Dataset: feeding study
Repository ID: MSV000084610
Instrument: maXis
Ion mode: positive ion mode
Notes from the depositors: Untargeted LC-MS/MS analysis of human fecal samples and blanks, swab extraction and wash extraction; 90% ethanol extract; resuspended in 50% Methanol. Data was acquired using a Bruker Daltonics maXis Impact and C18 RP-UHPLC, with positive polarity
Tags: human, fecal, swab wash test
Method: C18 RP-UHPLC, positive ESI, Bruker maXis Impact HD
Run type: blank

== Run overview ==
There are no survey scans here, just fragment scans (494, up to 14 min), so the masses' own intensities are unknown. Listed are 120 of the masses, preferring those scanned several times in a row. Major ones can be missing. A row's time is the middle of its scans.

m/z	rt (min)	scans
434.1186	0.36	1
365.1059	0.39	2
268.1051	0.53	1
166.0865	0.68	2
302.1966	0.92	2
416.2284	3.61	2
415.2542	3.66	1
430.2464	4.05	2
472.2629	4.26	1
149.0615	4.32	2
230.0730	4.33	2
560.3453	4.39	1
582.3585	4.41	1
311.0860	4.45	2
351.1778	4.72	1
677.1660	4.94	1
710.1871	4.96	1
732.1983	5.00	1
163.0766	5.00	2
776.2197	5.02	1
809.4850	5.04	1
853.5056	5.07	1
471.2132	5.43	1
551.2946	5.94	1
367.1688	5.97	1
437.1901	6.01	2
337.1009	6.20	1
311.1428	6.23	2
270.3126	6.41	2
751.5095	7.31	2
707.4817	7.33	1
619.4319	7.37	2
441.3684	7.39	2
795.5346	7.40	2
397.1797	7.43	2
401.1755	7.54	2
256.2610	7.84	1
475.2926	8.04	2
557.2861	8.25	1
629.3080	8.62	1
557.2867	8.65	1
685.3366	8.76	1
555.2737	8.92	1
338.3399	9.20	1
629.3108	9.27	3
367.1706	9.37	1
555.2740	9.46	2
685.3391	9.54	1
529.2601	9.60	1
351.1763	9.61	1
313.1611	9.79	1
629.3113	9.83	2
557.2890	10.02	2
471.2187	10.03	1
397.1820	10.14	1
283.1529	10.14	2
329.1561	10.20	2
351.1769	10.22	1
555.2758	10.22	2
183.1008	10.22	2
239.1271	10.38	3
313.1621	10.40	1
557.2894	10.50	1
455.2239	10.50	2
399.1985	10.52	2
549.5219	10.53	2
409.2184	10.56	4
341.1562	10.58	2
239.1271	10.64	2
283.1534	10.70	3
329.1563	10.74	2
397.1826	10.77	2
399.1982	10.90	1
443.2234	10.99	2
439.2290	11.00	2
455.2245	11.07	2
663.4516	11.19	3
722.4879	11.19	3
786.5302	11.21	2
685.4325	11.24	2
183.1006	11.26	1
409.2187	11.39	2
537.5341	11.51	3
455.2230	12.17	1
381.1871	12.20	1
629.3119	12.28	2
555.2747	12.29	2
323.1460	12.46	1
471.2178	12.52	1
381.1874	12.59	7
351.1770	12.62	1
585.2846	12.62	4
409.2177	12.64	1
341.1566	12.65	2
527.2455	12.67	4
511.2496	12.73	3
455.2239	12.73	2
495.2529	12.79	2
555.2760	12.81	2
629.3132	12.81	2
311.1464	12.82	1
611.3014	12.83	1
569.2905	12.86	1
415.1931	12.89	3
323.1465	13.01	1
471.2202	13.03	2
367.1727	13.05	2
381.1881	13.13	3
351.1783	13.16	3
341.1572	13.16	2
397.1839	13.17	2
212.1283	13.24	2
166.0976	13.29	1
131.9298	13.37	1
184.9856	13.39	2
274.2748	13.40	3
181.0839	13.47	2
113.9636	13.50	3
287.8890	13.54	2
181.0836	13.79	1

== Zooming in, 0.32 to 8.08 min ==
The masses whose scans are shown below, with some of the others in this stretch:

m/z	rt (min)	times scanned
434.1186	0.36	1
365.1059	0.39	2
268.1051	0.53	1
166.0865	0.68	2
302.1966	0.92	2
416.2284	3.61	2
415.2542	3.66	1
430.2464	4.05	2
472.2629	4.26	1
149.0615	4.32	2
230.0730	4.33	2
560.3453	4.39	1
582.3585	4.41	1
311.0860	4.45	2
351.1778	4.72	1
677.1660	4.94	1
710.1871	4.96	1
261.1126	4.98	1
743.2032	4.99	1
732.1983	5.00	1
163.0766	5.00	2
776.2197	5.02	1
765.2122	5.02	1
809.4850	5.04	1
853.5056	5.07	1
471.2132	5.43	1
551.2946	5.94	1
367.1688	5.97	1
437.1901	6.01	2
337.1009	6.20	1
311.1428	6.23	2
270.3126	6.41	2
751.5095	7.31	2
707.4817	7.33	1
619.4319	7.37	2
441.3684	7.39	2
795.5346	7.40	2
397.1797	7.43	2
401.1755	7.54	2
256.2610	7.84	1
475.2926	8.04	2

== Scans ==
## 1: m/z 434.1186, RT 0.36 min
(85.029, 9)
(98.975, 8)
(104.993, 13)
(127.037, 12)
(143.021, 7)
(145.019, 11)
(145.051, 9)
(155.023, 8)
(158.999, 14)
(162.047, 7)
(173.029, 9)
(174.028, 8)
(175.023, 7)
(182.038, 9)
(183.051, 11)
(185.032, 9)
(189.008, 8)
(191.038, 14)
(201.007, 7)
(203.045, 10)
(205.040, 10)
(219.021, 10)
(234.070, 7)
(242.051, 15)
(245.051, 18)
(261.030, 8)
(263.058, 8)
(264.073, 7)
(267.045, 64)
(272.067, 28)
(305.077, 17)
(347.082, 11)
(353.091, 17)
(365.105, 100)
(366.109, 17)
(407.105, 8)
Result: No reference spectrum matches. Candidate ion formulas, none certain: C20H24N3O4S2+, score 0.11. Neutral losses: C5H7NO3 to 305.077, C6H10O5 to 272.067. Small ions: 85.029 C4H5O2+.

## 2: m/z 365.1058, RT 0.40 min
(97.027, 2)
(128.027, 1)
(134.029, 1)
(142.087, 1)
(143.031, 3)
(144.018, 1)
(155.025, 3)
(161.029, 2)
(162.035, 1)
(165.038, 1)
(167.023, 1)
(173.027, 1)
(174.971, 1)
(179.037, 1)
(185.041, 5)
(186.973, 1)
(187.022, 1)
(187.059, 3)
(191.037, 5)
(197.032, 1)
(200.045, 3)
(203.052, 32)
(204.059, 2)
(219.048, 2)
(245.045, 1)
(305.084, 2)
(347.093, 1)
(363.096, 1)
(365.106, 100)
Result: Likely formula C12H22O11 ([M+Na]+, ion C12H22NaO11+). Class: Organooxygen compounds.
Fragment ions:
  m/z 365.106 C12H22NaO11+ (precursor)
  m/z 347.093 C12H20NaO10+ (H2O lost)
  m/z 305.084 C10H18NaO9+ (C2H4O2 lost)
  m/z 219.048 C6H12NaO7+ (C6H10O4 lost)
  m/z 203.052 C6H12NaO6+ (C6H10O5 lost)
  m/z 185.041 C6H10NaO5+ (C6H12O6 lost)
  m/z 143.031 C4H8NaO4+

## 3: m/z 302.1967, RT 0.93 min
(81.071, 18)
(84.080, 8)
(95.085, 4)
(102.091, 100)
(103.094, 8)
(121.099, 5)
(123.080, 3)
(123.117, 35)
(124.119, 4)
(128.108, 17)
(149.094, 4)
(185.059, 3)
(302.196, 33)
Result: Tentatively CC1(C)CC(OC(=O)CCC(=O)O)CC(C)(C)N1CCO (C15H27NO5, [M+H]+).
Ranked candidates for C15H27NO5 [M+H]+:
  CC1(C)CC(OC(=O)CCC(=O)O)CC(C)(C)N1CCO, p=0.65
  CC1(C)CC(O)CC(C)(C)N1CCOC(=O)CCC(=O)O, p=0.05
  CCON1C(C)(C)CC(OC(=O)CCC(=O)O)CC1(C)C, p=0.04
  CC(O)N1C(C)(C)CC(OC(=O)CCC(=O)O)CC1(C)C, p=0.03
  none of these, p=0.23
Fragment ions:
  m/z 302.196 C15H28NO5+ (precursor)
  m/z 149.094 C10H13O+
  m/z 128.108 C7H14NO+ (C8H14O4 lost)
  m/z 123.117 C9H15+ (C6H13NO5 lost)
  m/z 102.091 C5H12NO+
  m/z 95.085 C7H11+
  m/z 84.080 C5H10N+
  m/z 81.071 C6H9+

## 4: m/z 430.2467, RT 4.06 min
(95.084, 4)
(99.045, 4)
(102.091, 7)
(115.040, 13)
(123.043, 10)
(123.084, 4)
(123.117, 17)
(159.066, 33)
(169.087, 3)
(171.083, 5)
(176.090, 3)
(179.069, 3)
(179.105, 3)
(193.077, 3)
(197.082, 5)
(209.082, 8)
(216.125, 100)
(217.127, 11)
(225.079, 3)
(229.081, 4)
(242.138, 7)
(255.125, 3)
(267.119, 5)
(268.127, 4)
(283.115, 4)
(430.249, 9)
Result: Likely COC(=O)CCC(=O)OCCN1C(C)(C)CC(OC(=O)CCC(=O)OC)CC1(C)C (C21H35NO8, [M+H]+).
Ranked candidates for C21H35NO8 [M+H]+:
  COC(=O)CCC(=O)OCCN1C(C)(C)CC(OC(=O)CCC(=O)OC)CC1(C)C, p=0.75
  none of these, p=0.25
Fragment ions:
  m/z 430.249 C21H36NO8+ (precursor)
  m/z 242.138 C12H20NO4+ (C9H16O4 lost)
  m/z 216.125 C10H18NO4+
  m/z 159.066 C7H11O4+ (*CCOC(=O)CCC(=O)OC)
  m/z 123.117 C9H15+
  m/z 115.040 C5H7O3+ (*C(=O)CCC(=O)OC)
  m/z 102.091 C5H12NO+

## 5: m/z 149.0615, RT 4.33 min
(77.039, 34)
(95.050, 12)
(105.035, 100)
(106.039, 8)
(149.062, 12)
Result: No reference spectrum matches. Candidate ion formulas, none certain: C6H13O2S+, score 0.43.

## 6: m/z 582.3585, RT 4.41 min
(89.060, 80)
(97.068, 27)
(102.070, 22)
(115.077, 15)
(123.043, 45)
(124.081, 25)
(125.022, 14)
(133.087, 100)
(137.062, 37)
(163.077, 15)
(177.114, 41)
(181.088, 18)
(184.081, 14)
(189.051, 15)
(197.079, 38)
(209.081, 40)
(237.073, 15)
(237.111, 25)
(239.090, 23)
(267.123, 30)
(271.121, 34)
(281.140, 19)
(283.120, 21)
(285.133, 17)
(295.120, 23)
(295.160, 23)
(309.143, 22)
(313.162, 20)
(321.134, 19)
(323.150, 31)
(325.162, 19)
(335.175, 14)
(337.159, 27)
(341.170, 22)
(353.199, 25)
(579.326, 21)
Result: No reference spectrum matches. Formula: undetermined. Small ions: 115.077 C6H11O2+, 89.060 C4H9O2+. Possible markers: 89.060 (polyethylene glycol unit).

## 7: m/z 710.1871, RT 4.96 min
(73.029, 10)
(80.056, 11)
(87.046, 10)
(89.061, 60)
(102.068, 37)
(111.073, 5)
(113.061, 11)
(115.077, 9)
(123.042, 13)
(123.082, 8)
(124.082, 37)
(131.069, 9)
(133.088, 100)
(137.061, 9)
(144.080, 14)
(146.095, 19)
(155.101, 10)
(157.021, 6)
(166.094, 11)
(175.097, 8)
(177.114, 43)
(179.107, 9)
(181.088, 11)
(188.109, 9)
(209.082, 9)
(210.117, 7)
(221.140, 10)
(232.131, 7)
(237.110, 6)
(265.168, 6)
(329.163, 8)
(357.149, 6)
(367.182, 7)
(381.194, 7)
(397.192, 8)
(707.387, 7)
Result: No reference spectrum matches. Formula: undetermined. Small ions: 115.077 C6H11O2+, 113.061 C6H9O2+, 89.061 C4H9O2+, 87.046 C4H7O2+, 73.029 C3H5O2+. Possible markers: 89.061 (polyethylene glycol unit).

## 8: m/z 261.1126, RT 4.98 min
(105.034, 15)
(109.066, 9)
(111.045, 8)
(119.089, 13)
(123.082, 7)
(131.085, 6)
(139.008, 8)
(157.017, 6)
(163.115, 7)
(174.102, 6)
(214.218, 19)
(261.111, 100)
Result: Ion formula probably C15H17O4+.

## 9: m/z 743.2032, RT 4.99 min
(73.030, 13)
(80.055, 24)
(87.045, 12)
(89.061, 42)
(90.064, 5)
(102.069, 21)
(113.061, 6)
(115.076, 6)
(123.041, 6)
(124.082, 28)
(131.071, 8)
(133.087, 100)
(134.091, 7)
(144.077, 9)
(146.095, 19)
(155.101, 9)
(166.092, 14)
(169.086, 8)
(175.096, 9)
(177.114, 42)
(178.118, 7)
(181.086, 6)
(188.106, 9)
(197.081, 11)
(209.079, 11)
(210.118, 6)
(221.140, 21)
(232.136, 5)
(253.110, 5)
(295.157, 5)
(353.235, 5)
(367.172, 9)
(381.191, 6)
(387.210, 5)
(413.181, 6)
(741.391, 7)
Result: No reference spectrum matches. Formula: undetermined. Small ions: 113.061 C6H9O2+, 89.061 C4H9O2+, 87.045 C4H7O2+, 73.030 C3H5O2+. Possible markers: 89.061 (polyethylene glycol unit).

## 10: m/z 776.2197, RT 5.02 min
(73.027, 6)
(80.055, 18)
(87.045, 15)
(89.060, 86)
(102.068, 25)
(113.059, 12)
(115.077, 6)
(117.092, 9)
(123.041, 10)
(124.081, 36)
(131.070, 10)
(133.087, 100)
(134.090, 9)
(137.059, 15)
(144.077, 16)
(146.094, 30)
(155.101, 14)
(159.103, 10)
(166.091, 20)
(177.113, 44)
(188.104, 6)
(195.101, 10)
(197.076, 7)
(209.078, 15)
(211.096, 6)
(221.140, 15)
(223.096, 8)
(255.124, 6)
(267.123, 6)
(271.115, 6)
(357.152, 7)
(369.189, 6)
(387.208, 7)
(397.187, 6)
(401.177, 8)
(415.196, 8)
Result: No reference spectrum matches. Formula: undetermined. Small ions: 115.077 C6H11O2+, 89.060 C4H9O2+, 87.045 C4H7O2+, 73.027 C3H5O2+. Possible markers: 89.060 (polyethylene glycol unit).

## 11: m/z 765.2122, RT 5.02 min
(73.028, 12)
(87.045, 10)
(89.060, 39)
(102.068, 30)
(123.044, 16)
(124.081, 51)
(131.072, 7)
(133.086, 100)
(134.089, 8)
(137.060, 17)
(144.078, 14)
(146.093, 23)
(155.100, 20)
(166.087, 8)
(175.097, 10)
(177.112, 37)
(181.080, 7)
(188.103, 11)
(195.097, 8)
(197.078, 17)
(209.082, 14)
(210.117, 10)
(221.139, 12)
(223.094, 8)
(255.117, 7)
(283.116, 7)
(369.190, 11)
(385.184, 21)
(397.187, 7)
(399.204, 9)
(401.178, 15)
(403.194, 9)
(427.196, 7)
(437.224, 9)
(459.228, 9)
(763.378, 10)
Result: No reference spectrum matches. Formula: undetermined. Small ions: 89.060 C4H9O2+, 87.045 C4H7O2+, 73.028 C3H5O2+. Possible markers: 89.060 (polyethylene glycol unit).

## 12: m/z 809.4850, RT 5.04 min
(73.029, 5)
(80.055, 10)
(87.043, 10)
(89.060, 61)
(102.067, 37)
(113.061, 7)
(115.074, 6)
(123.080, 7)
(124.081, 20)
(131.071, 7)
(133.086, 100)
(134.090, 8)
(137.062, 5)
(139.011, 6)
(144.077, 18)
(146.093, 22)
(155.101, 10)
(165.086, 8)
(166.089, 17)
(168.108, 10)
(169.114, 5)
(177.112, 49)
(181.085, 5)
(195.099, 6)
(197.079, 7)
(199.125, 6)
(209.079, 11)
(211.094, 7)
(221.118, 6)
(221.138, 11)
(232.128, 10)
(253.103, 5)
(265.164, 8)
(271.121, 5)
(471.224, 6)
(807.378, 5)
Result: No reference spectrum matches. Formula: undetermined. Small ions: 89.060 C4H9O2+, 87.043 C4H7O2+. Possible markers: 89.060 (polyethylene glycol unit).

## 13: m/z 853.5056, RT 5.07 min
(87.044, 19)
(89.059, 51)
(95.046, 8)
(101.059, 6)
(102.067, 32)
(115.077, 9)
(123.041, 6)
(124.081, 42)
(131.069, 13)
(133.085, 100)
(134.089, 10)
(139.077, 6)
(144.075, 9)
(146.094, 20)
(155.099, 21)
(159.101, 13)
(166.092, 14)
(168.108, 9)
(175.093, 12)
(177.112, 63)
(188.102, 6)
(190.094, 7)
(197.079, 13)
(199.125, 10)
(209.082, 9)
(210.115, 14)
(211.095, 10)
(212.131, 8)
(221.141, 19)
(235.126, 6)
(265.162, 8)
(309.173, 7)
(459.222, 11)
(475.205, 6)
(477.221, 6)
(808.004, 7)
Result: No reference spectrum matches. Formula: undetermined. Small ions: 144.075 C5H10N3O2+, 115.077 C6H11O2+, 89.059 C4H9O2+, 87.044 C4H7O2+. Possible markers: 89.059 (polyethylene glycol unit).

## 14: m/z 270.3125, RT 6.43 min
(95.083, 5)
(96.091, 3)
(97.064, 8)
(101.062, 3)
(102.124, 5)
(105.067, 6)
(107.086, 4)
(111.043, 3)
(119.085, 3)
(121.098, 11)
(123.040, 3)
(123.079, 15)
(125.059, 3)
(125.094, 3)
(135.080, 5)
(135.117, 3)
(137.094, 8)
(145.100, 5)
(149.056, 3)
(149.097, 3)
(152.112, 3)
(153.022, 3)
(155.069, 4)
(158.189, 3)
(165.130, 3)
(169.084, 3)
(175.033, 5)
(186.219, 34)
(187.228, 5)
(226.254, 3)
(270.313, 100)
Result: Composition C18H40N+; not identified further. This scan alone may not settle the call.

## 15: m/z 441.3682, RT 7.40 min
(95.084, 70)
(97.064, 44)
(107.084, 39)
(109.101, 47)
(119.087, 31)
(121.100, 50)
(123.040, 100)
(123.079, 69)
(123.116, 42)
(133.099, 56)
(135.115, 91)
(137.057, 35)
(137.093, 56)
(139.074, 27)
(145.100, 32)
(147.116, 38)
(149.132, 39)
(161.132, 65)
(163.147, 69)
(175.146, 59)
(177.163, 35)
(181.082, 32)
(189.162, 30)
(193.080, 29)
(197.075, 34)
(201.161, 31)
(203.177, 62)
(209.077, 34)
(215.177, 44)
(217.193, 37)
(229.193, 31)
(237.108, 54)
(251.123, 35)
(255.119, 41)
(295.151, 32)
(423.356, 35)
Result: Ion formula probably C30H49O2+. This scan alone may not settle the call. Much of the strong signal is not assigned to this ion.

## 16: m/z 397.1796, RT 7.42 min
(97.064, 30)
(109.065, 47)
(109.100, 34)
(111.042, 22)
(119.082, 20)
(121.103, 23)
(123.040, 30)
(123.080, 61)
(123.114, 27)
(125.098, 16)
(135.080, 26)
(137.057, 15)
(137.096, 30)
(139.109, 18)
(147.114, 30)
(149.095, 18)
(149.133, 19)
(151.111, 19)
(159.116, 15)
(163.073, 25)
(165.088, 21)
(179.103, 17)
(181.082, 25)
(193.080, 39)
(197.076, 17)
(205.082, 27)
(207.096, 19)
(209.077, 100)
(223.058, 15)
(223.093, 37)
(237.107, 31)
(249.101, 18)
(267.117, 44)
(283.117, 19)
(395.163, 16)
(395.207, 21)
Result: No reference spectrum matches. Formula: undetermined. Small ions: 149.133 C11H17+, 125.098 C8H13O+.

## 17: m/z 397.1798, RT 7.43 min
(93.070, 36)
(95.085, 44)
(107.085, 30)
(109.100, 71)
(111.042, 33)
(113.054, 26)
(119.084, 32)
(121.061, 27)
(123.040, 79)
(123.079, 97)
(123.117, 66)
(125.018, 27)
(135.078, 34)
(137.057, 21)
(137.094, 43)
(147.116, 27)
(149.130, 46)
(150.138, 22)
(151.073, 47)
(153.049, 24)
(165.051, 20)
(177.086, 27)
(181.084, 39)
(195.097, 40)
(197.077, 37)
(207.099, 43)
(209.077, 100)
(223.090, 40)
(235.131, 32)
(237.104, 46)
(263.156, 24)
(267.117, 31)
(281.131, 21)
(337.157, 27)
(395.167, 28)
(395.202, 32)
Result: Ion formula probably C18H30NaO8+. This spectrum alone may not be enough to confirm it.
Fragment ions:
  m/z 207.099 C10H16NaO3+ (C8H14O5 lost)
  m/z 165.051 C7H10NaO3+
  m/z 151.073 C7H12NaO2+
  m/z 137.094 C7H14NaO+
  m/z 135.078 C7H12NaO+
  m/z 123.117 C9H15+
  m/z 107.085 C8H11+
  m/z 95.085 C7H11+
  m/z 93.070 C7H9+

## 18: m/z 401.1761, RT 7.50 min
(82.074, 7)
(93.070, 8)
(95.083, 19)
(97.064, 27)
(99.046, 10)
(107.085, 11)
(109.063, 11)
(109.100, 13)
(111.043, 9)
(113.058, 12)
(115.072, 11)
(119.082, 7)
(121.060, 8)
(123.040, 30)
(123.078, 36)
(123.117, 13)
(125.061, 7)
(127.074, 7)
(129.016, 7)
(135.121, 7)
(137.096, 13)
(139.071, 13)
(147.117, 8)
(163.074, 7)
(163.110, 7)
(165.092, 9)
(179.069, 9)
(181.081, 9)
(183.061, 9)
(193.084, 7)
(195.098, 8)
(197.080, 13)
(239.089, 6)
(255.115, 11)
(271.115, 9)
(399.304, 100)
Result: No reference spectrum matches. Formula: undetermined. Small ions: 125.061 C7H9O2+.

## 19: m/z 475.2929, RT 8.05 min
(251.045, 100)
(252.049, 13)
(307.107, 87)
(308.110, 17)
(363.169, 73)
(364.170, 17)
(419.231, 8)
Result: Tentatively bis(2,4-ditert-butylphenyl) hydrogen phosphate, CC(C)(C)c1ccc(OP(=O)(O)Oc2ccc(C(C)(C)C)cc2C(C)(C)C)c(C(C)(C)C)c1 (C28H43O4P, [M+H]+). Class: Organic phosphoric acids and derivatives.
Ranked candidates for C28H43O4P [M+H]+:
  bis(2,4-ditert-butylphenyl) hydrogen phosphate, CC(C)(C)c1ccc(OP(=O)(O)Oc2ccc(C(C)(C)C)cc2C(C)(C)C)c(C(C)(C)C)c1, p=0.57
  none of these, p=0.43
Fragment ions:
  m/z 419.231 C24H36O4P+ (C4H8 lost)
  m/z 363.169 C20H28O4P+ (C8H16 lost)
  m/z 307.107 C16H20O4P+ (C12H24 lost)
  m/z 251.045 C12H12O4P+

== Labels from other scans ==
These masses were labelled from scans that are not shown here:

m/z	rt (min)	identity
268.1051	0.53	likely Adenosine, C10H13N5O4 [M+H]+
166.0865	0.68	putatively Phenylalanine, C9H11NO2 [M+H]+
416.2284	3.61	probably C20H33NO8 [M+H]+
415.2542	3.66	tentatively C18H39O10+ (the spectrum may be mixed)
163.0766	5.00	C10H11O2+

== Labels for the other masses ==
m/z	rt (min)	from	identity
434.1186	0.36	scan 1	not assigned
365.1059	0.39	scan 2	probably C12H22O11 [M+Na]+
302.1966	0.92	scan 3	tentatively CC1(C)CC(OC(=O)CCC(=O)O)CC(C)(C)N1CCO, C15H27NO5 [M+H]+, usually a lab contaminant
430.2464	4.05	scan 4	likely COC(=O)CCC(=O)OCCN1C(C)(C)CC(OC(=O)CCC(=O)OC)CC1(C)C, C21H35NO8 [M+H]+, usually a lab contaminant
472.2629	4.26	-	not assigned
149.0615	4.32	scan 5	not assigned
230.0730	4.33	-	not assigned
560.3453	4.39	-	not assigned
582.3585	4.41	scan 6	not assigned
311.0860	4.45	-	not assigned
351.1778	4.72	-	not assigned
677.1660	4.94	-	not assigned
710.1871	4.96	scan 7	not assigned
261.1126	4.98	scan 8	tentatively C15H17O4+
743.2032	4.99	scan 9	not assigned
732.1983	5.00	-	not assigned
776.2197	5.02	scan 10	not assigned
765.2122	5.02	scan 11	not assigned
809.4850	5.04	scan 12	not assigned
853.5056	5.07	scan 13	not assigned
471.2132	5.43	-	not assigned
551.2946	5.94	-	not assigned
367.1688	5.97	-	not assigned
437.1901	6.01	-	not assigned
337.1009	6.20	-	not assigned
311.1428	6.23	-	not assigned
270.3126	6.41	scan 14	probably C18H40N+
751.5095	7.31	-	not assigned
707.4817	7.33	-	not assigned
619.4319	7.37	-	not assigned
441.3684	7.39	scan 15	tentatively C30H49O2+ (the spectrum may be mixed)
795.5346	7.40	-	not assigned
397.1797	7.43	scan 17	tentatively C18H30NaO8+
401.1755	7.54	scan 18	not assigned
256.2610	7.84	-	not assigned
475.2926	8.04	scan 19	tentatively bis(2,4-ditert-butylphenyl) hydrogen phosphate, C28H43O4P [M+H]+, usually a lab contaminant